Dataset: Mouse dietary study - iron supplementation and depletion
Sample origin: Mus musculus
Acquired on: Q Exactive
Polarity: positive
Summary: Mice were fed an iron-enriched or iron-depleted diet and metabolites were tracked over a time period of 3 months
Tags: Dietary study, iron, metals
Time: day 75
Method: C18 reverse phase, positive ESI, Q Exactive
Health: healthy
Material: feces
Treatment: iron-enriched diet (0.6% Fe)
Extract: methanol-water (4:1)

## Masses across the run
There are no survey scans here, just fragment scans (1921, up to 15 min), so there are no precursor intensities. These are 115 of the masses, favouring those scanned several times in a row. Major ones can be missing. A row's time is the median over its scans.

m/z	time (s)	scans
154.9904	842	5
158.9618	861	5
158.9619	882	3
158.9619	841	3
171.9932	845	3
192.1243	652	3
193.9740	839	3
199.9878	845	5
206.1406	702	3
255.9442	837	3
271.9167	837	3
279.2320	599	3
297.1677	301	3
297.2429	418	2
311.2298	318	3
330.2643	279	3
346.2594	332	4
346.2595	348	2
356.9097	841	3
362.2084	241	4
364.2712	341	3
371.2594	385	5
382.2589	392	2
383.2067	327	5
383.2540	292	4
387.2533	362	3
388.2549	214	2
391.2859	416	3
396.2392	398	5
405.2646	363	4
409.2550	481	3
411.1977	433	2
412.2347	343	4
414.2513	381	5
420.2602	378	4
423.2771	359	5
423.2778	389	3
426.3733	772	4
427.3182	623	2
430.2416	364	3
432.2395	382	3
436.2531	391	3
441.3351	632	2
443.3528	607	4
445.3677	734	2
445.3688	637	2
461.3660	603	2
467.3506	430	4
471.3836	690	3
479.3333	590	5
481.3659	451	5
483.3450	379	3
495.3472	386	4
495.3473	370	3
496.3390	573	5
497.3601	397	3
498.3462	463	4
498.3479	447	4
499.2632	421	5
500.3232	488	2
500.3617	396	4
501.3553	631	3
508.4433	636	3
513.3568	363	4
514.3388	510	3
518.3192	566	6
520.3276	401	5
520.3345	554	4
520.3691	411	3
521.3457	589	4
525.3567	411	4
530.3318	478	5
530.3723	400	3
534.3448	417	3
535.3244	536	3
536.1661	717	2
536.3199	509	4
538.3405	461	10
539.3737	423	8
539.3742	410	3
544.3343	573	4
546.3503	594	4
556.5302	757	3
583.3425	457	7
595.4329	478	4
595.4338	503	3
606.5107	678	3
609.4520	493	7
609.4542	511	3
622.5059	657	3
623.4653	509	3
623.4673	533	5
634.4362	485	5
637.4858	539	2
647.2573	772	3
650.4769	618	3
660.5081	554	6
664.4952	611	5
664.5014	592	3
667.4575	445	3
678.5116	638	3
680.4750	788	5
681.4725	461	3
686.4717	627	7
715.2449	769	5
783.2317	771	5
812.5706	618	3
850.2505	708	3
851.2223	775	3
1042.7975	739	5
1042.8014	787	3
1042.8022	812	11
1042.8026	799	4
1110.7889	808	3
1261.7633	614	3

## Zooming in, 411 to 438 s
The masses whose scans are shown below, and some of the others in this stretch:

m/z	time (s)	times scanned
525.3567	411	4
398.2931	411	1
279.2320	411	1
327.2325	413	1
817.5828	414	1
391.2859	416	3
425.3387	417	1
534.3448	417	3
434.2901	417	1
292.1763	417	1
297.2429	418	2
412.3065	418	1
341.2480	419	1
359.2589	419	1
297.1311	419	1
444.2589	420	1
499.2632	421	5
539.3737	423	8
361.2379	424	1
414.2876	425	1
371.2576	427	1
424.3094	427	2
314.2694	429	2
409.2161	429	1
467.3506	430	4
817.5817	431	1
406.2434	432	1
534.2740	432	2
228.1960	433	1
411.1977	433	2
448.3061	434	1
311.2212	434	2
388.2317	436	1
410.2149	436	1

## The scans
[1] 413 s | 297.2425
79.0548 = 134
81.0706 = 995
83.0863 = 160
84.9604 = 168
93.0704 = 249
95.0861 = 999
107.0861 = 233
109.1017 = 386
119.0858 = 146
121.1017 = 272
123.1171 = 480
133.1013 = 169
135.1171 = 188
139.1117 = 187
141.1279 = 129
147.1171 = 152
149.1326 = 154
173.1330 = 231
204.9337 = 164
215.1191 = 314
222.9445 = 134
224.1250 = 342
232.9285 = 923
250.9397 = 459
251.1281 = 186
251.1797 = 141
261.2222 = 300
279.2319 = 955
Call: The ion is C18H33O3+.
Fragment ions:
  79.0548: C6H7+
  81.0706: C6H9+
  83.0863: C6H11+
  93.0704: C7H9+
  95.0861: C7H11+
  107.0861: C8H11+
  109.1017: C8H13+
  119.0858: C9H11+
  121.1017: C9H13+
  123.1171: C9H15+
  133.1013: C10H13+
  135.1171: C10H15+
  139.1117: C9H15O+
  141.1279: C9H17O+
  147.1171: C11H15+
  149.1326: C11H17+
  261.2222: C18H29O+ (2 H2O lost)
  279.2319: C18H31O2+ (H2O lost)

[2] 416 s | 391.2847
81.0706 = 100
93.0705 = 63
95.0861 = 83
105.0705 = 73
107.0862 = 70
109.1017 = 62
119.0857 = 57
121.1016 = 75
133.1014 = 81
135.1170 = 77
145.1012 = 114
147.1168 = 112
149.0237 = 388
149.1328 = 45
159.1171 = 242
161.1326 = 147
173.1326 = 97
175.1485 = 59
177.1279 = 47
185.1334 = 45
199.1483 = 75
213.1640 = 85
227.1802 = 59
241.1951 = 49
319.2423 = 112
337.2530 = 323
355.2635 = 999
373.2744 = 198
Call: The ion is C24H39O4+. Class: Steroids and steroid derivatives.
Fragment ions:
  81.0706: C6H9+
  93.0705: C7H9+
  95.0861: C7H11+
  105.0705: C8H9+
  107.0862: C8H11+
  109.1017: C8H13+
  119.0857: C9H11+
  121.1016: C9H13+
  133.1014: C10H13+
  135.1170: C10H15+
  145.1012: C11H13+
  147.1168: C11H15+
  149.0237: C8H5O3+
  149.1328: C11H17+
  159.1171: C12H15+
  161.1326: C12H17+
  173.1326: C13H17+
  175.1485: C13H19+
  177.1279: C12H17O+
  185.1334: C14H17+
  199.1483: C15H19+
  213.1640: C16H21+
  227.1802: C17H23+
  241.1951: C18H25+
  319.2423: C24H31+
  337.2530: C24H33O+ (3 H2O lost)
  355.2635: C24H35O2+ (2 H2O lost)
  373.2744: C24H37O3+ (H2O lost)

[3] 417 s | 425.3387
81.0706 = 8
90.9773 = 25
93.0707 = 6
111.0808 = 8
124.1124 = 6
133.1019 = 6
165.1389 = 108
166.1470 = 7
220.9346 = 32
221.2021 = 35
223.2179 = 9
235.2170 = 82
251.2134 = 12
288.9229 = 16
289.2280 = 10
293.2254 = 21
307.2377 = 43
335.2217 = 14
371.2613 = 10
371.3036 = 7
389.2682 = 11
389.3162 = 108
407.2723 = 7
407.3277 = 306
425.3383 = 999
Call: Ion C24H45N2O4+, likely [M+H]+ of C24H44N2O4; structure open.
Fragment ions:
  165.1389: C10H17N2+
  221.2021: C14H25N2+
  235.2170: C15H27N2+
  389.3162: C24H41N2O2+ (2 H2O lost)
  407.3277: C24H43N2O3+ (H2O lost)
  425.3383: C24H45N2O4+ precursor

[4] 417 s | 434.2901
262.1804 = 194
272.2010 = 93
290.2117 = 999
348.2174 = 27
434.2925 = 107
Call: The ion is C25H40NO5+.
Fragment ions:
  262.1804: C16H24NO2+
  272.2010: C18H26NO+
  290.2117: C18H28NO2+
  434.2925: C25H40NO5+ precursor

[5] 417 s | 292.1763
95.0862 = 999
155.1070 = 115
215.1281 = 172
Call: Ion C13H26NO6+, likely [M+NH4]+ of C13H22O6; structure open. Class: Carboxylic acids and derivatives.
Fragment ions:
  95.0862: C7H11+
  155.1070: C9H15O2+
  215.1281: C11H19O4+ (C2H7NO2 lost)

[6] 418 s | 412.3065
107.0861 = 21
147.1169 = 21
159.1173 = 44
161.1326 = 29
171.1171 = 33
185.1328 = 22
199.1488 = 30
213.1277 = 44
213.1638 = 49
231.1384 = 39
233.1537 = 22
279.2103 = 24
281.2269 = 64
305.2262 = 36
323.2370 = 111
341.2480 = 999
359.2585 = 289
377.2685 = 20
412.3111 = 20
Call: [M+NH4]+ of C23H38O5; best candidate, uncertain: Norcholic acid, CC(CC(=O)O)C1CCC2C3C(O)CC4CC(O)CCC4(C)C3CC(O)C12C. Class: Steroids and steroid derivatives.
Fragment ions:
  159.1173: C12H15+
  213.1277: C15H17O+
  213.1638: C16H21+
  281.2269: C21H29+
  323.2370: C23H31O+
  341.2480: C23H33O2+
  359.2585: C23H35O3+ (2 H2O + NH3 lost)
  412.3111: C23H42NO5+ precursor
Chance of each structure for C23H38O5 [M+NH4]+:
  Norcholic acid, CC(CC(=O)O)C1CCC2C3C(O)CC4CC(O)CCC4(C)C3CC(O)C12C (0.53)
  CC(CCC(=O)O)C1CCC2C1C(O)CC1C2C(O)CC2CC(O)CCC21C (0.08)
  CC(CCC(=O)O)C1CCC2C3C(O)CC4CC(O)CCC4C3CC(O)C12C (0.05)
  Noravicholic acid, CC(CC(=O)O)C1C(O)CC2C3C(O)CC4CC(O)CCC4(C)C3CCC21C (0.04)
  CC(CCC(=O)O)C1C(O)CC2C1CCC1C2C(O)CC2CC(O)CCC21C (0.04)
  none of these (0.26)

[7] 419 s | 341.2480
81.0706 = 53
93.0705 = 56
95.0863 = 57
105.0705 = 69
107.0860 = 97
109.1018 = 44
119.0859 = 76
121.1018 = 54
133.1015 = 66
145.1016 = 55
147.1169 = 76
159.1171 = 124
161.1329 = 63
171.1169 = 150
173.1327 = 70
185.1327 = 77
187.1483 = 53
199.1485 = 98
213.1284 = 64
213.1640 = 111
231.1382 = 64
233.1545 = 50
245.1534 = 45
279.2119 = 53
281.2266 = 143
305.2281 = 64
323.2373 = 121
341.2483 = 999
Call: The ion is C23H33O2+. Class: Steroids and steroid derivatives.
Fragment ions:
  81.0706: C6H9+
  93.0705: C7H9+
  95.0863: C7H11+
  105.0705: C8H9+
  107.0860: C8H11+
  109.1018: C8H13+
  119.0859: C9H11+
  121.1018: C9H13+
  133.1015: C10H13+
  145.1016: C11H13+
  147.1169: C11H15+
  159.1171: C12H15+
  161.1329: C12H17+
  171.1169: C13H15+
  173.1327: C13H17+
  185.1327: C14H17+
  187.1483: C14H19+
  199.1485: C15H19+
  213.1284: C15H17O+
  213.1640: C16H21+
  231.1382: C15H19O2+
  233.1545: C15H21O2+
  279.2119: C21H27+ (C2H6O2 lost)
  281.2266: C21H29+ (C2H4O2 lost)
  305.2281: C23H29+ (2 H2O lost)
  323.2373: C23H31O+ (H2O lost)
  341.2483: C23H33O2+ precursor

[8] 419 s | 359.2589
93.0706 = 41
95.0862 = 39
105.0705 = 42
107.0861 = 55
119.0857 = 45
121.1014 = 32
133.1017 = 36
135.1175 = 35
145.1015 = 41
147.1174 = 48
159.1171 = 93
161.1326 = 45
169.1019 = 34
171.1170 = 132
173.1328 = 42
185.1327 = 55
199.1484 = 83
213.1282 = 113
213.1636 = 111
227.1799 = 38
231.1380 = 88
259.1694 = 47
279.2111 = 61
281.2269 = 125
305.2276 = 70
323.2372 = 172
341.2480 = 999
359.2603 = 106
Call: Appears at about the same time as scan 6, and together they fit one molecule, C23H38O5, as [M+NH4]+ there and [M+H-2H2O]+ here. So this ion is probably C23H35O3+.
Fragment ions:
  93.0706: C7H9+
  105.0705: C8H9+
  107.0861: C8H11+
  119.0857: C9H11+
  145.1015: C11H13+
  147.1174: C11H15+
  159.1171: C12H15+
  161.1326: C12H17+
  171.1170: C13H15+
  173.1328: C13H17+
  185.1327: C14H17+
  199.1484: C15H19+
  213.1282: C15H17O+
  231.1380: C15H19O2+
  259.1694: C17H23O2+
  279.2111: C21H27+
  281.2269: C21H29+ (C2H6O3 lost)
  305.2276: C23H29+ (3 H2O lost)
  323.2372: C23H31O+ (2 H2O lost)
  341.2480: C23H33O2+ (H2O lost)
  359.2603: C23H35O3+ precursor

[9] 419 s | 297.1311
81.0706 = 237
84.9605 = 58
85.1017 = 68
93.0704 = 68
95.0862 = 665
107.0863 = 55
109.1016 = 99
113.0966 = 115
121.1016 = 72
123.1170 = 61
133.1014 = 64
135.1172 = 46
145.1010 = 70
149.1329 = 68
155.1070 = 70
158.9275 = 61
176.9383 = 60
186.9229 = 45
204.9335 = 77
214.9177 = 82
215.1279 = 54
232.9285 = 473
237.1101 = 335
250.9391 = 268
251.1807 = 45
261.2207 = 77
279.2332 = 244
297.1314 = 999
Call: Comes out with scan 5, and the two masses fit one molecule, C13H22O6, as [M+NH4]+ there and [M+Na]+ here. So this ion is probably C13H22NaO6+.
Fragment ions:
  81.0706: C6H9+
  85.1017: C6H13+
  93.0704: C7H9+
  95.0862: C7H11+
  107.0863: C8H11+
  109.1016: C8H13+
  113.0966: C7H13O+
  121.1016: C9H13+
  123.1170: C9H15+
  133.1014: C10H13+
  135.1172: C10H15+
  145.1010: C11H13+
  149.1329: C11H17+
  155.1070: C9H15O2+
  215.1279: C11H19O4+ (C2H3NaO2 lost)
  237.1101: C11H18NaO4+ (C2H4O2 lost)
  297.1314: C13H22NaO6+ precursor
Chance of each structure for C13H22O6 [M+Na]+:
  2,2-bis(acetyloxymethyl)pentyl acetate, CCCC(COC(C)=O)(COC(C)=O)COC(C)=O (0.14)
  4,7-diacetyloxyheptyl acetate, CC(=O)OCCCC(CCCOC(C)=O)OC(C)=O (0.06)
  (3,5-diacetyloxy-2,4-dimethylpentyl) acetate, CC(=O)OCC(C)C(OC(C)=O)C(C)COC(C)=O (0.06)
  CCCCC(OC(C)=O)C(COC(C)=O)OC(C)=O (in silico) (0.06)
  none of these (0.68)

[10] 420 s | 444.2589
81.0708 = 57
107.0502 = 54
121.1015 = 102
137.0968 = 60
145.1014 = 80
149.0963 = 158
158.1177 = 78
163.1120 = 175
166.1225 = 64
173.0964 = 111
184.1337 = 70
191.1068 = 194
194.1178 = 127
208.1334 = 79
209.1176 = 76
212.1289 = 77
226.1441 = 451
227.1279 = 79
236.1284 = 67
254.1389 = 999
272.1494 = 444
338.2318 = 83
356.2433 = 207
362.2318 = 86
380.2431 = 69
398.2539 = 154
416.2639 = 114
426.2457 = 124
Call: Ion C22H38NO8+, likely [M+H]+ of C22H37NO8; structure open.
Fragment ions:
  81.0708: C6H9+
  107.0502: C7H7O+
  121.1015: C9H13+
  137.0968: C9H13O+
  145.1014: C11H13+
  149.0963: C10H13O+
  158.1177: C8H16NO2+
  163.1120: C11H15O+
  166.1225: C10H16NO+
  173.0964: C12H13O+
  184.1337: C10H18NO2+
  191.1068: C12H15O2+
  194.1178: C11H16NO2+
  208.1334: C12H18NO2+
  209.1176: C12H17O3+
  212.1289: C11H18NO3+
  226.1441: C12H20NO3+
  227.1279: C12H19O4+
  236.1284: C13H18NO3+
  254.1389: C13H20NO4+
  272.1494: C13H22NO5+
  356.2433: C19H34NO5+ (C3H4O3 lost)
  380.2431: C21H34NO5+ (CH2O2 + H2O lost)
  398.2539: C21H36NO6+ (CH2O2 lost)

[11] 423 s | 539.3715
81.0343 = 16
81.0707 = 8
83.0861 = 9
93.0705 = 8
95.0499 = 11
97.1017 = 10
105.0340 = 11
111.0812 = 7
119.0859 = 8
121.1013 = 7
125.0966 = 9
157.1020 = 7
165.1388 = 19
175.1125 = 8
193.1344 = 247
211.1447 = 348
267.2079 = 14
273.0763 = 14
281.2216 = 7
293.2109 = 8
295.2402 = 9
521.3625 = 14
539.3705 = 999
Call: Fragments with one fitting formula: 165.1388 C10H17N2+. Formula candidates: C29H51N2O7+ 0.27.

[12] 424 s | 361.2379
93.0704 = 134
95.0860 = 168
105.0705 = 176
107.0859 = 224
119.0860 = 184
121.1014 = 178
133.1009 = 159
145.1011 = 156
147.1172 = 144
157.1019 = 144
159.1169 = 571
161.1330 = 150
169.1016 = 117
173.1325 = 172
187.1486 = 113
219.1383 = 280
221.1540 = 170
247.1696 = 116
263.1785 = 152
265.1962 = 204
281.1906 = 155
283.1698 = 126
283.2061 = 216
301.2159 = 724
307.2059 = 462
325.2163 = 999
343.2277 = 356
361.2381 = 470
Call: The ion is C22H33O4+.
Fragment ions:
  93.0704: C7H9+
  95.0860: C7H11+
  105.0705: C8H9+
  107.0859: C8H11+
  119.0860: C9H11+
  121.1014: C9H13+
  133.1009: C10H13+
  145.1011: C11H13+
  147.1172: C11H15+
  157.1019: C12H13+
  159.1169: C12H15+
  161.1330: C12H17+
  169.1016: C13H13+
  173.1325: C13H17+
  187.1486: C14H19+
  219.1383: C14H19O2+
  221.1540: C14H21O2+
  247.1696: C16H23O2+
  265.1962: C20H25+
  281.1906: C20H25O+
  283.1698: C19H23O2+
  283.2061: C20H27O+ (C2H6O3 lost)
  307.2059: C22H27O+ (3 H2O lost)
  325.2163: C22H29O2+ (2 H2O lost)
  343.2277: C22H31O3+ (H2O lost)
  361.2381: C22H33O4+ precursor

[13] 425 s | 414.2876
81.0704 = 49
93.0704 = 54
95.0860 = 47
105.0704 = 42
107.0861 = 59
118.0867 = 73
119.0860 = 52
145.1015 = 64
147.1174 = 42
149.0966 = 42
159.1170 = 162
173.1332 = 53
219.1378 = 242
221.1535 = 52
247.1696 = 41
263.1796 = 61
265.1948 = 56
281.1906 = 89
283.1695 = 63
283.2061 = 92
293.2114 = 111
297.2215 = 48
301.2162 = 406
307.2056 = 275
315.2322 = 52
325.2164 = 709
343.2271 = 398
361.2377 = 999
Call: Fragments with one fitting formula: 173.1332 C13H17+, 159.1170 C12H15+, 145.1015 C11H13+, 119.0860 C9H11+, 118.0867 C5H12NO2+, 107.0861 C8H11+, 93.0704 C7H9+.

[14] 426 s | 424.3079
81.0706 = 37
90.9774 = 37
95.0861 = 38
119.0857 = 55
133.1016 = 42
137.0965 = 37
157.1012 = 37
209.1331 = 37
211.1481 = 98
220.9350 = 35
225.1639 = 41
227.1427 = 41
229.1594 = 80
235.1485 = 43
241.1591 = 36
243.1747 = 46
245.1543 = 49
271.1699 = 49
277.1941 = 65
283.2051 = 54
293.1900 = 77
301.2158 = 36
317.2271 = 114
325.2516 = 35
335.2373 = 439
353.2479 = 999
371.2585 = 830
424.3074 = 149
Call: The ion is C24H42NO5+. Class: Steroids and steroid derivatives.
Fragment ions:
  119.0857: C9H11+
  133.1016: C10H13+
  211.1481: C16H19+
  225.1639: C17H21+
  229.1594: C16H21O+
  293.1900: C21H25O+
  335.2373: C24H31O+
  353.2479: C24H33O2+
  371.2585: C24H35O3+ (2 H2O + NH3 lost)
  424.3074: C24H42NO5+ precursor

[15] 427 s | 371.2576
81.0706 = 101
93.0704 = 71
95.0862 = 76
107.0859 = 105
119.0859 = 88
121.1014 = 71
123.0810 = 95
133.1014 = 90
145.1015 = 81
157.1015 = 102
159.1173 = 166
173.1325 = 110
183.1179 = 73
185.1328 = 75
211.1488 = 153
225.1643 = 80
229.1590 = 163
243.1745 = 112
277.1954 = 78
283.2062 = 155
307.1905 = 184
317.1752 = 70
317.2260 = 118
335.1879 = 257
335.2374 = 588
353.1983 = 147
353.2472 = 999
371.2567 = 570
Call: Neutral losses: H2O to 353.2472, 2 H2O to 335.2374, 3 H2O to 317.2260. Fragments with one fitting formula: 173.1325 C13H17+, 159.1173 C12H15+, 157.1015 C12H13+, 145.1015 C11H13+, 133.1014 C10H13+, 123.0810 C8H11O+, 121.1014 C9H13+, 119.0859 C9H11+, 107.0859 C8H11+, 95.0862 C7H11+, 93.0704 C7H9+, 81.0706 C6H9+.

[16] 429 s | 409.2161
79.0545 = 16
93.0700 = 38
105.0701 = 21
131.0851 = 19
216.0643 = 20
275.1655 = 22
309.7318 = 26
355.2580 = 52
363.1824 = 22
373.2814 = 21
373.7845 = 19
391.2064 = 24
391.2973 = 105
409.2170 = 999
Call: Neutral losses: H2O to 391.2064. Fragments with one fitting formula: 105.0701 C8H9+, 93.0700 C7H9+, 79.0545 C6H7+.

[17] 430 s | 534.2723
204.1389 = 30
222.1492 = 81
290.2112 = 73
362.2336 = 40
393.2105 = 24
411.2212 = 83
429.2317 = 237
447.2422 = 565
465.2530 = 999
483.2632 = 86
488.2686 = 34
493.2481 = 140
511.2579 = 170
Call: Formula candidates: C25H44NO9S+ 0.35.

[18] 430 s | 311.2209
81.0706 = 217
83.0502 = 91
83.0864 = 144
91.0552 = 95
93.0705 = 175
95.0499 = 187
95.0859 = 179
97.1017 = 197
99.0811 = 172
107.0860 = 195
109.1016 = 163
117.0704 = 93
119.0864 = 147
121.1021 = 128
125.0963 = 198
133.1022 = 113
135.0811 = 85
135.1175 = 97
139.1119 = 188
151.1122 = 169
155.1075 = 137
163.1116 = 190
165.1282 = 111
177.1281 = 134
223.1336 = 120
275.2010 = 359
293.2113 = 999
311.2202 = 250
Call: The ion is C18H31O4+.
Fragment ions:
  81.0706: C6H9+
  83.0502: C5H7O+
  83.0864: C6H11+
  91.0552: C7H7+
  93.0705: C7H9+
  95.0499: C6H7O+
  95.0859: C7H11+
  97.1017: C7H13+
  99.0811: C6H11O+
  107.0860: C8H11+
  109.1016: C8H13+
  117.0704: C9H9+
  119.0864: C9H11+
  121.1021: C9H13+
  125.0963: C8H13O+
  133.1022: C10H13+
  135.0811: C9H11O+
  135.1175: C10H15+
  139.1119: C9H15O+
  151.1122: C10H15O+
  155.1075: C9H15O2+
  163.1116: C11H15O+
  165.1282: C11H17O+
  177.1281: C12H17O+
  223.1336: C13H19O3+ (C5H12O lost)
  275.2010: C18H27O2+ (2 H2O lost)
  293.2113: C18H29O3+ (H2O lost)
  311.2202: C18H31O4+ precursor

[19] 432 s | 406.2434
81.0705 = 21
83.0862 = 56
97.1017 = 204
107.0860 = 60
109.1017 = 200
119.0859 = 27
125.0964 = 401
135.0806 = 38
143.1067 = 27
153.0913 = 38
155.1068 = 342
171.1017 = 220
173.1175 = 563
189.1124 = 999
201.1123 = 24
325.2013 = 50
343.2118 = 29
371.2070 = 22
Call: Ion C19H36NO8+, likely [M+NH4]+ of C19H32O8; structure open. Class: Fatty Acyls.
Fragment ions:
  83.0862: C6H11+
  97.1017: C7H13+
  107.0860: C8H11+
  109.1017: C8H13+
  125.0964: C8H13O+
  155.1068: C9H15O2+
  171.1017: C9H15O3+
  173.1175: C9H17O3+
  189.1124: C9H17O4+
  325.2013: C18H29O5+
Chance of each structure for C19H32O8 [M+NH4]+:
  9-(8-carboxyoctanoyloxymethoxy)-9-oxononanoic acid, O=C(O)CCCCCCCC(=O)OCOC(=O)CCCCCCCC(=O)O (0.20)
  O=C(O)CCCCCCCC(=O)OC(CCCCCCCC(=O)O)C(=O)O (in silico) (0.03)
  none of these (0.77)

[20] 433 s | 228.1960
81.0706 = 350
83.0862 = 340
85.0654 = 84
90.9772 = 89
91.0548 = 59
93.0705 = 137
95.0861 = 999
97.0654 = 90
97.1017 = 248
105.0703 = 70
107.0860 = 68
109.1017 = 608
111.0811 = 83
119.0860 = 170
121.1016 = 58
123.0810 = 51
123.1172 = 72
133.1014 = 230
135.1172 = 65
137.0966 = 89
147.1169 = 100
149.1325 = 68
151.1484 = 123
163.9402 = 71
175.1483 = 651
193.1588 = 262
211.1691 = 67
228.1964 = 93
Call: The ion is C13H26NO2+. Class: Fatty Acyls.
Fragment ions:
  81.0706: C6H9+
  83.0862: C6H11+
  85.0654: C5H9O+
  91.0548: C7H7+
  93.0705: C7H9+
  95.0861: C7H11+
  97.0654: C6H9O+
  97.1017: C7H13+
  105.0703: C8H9+
  107.0860: C8H11+
  109.1017: C8H13+
  111.0811: C7H11O+
  119.0860: C9H11+
  121.1016: C9H13+
  123.0810: C8H11O+
  123.1172: C9H15+
  133.1014: C10H13+
  135.1172: C10H15+
  147.1169: C11H15+
  149.1325: C11H17+
  151.1484: C11H19+ (C2H7NO2 lost)
  175.1483: C13H19+ (2 H2O + NH3 lost)
  193.1588: C13H21O+ (H2O + NH3 lost)
  211.1691: C13H23O2+ (NH3 lost)
  228.1964: C13H26NO2+ precursor

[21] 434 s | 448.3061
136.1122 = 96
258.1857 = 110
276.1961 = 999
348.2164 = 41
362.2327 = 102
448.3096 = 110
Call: The ion is C26H42NO5+.
Fragment ions:
  136.1122: C9H14N+
  258.1857: C17H24NO+
  276.1961: C17H26NO2+
  362.2327: C21H32NO4+ (C5H10O lost)
  448.3096: C26H42NO5+ precursor

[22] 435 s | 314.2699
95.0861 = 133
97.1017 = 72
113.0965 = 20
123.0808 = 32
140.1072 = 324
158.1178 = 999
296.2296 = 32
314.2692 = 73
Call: The ion is C18H36NO3+.
Fragment ions:
  95.0861: C7H11+
  97.1017: C7H13+
  140.1072: C8H14NO+
  158.1178: C8H16NO2+
  314.2692: C18H36NO3+ precursor

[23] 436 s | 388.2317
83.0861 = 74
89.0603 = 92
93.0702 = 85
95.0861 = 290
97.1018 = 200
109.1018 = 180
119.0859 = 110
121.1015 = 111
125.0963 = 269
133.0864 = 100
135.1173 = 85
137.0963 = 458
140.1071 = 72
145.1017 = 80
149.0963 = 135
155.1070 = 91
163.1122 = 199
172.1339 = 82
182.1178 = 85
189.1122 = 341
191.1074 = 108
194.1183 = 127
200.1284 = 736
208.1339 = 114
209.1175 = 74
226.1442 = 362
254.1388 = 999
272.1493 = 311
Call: Fragments with one fitting formula: 172.1339 C9H18NO2+, 145.1017 C11H13+, 135.1173 C10H15+, 133.0864 C6H13O3+, 121.1015 C9H13+, 119.0859 C9H11+, 109.1018 C8H13+, 97.1018 C7H13+, 95.0861 C7H11+, 93.0702 C7H9+, 89.0603 C4H9O2+, 83.0861 C6H11+. Formula candidates: C19H34NO7+ 0.39.

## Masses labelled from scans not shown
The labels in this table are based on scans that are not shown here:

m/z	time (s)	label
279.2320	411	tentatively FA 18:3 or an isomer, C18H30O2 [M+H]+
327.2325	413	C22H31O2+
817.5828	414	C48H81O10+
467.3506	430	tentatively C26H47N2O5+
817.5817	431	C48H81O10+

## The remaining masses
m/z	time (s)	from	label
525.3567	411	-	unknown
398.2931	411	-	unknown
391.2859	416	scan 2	C24H39O4+
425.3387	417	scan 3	probably C24H44N2O4 [M+H]+
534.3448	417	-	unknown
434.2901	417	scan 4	C25H40NO5+
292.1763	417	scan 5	probably C13H22O6 [M+NH4]+
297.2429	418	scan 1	C18H33O3+
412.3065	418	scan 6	tentatively Norcholic acid, C23H38O5 [M+NH4]+
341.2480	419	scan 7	C23H33O2+
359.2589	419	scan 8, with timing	probably [M+H-2H2O]+ of the molecule that gives 412.3065 (tentatively Norcholic acid)
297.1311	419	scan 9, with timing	probably [M+Na]+ of the molecule that gives 292.1763 (C13H22O6)
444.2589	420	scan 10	probably C22H37NO8 [M+H]+
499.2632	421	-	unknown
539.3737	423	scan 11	unknown
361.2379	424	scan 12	C22H33O4+
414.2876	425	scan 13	unknown
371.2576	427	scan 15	unknown
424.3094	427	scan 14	C24H42NO5+
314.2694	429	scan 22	C18H36NO3+
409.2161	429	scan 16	unknown
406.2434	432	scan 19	probably C19H32O8 [M+NH4]+
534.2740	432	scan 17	unknown
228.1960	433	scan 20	C13H26NO2+
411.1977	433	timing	probably [M+Na]+ of the molecule that gives 406.2434 (C19H32O8)
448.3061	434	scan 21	C26H42NO5+
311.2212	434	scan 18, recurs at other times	C18H31O4+ (perhaps background, or a peak's tail)
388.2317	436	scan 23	unknown
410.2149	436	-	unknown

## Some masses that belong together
- At 417 s, 2 masses probably come from one molecule, C13H22O6: 292.1763 [M+NH4]+ and 297.1311 [M+Na]+.
- At 418 s, 2 masses probably come from one molecule, tentatively Norcholic acid (C23H38O5): 412.3065 [M+NH4]+ and 359.2589 [M+H-2H2O]+.
- At 432 s, 2 masses probably come from one molecule, C19H32O8: 406.2434 [M+NH4]+ and 411.1977 [M+Na]+.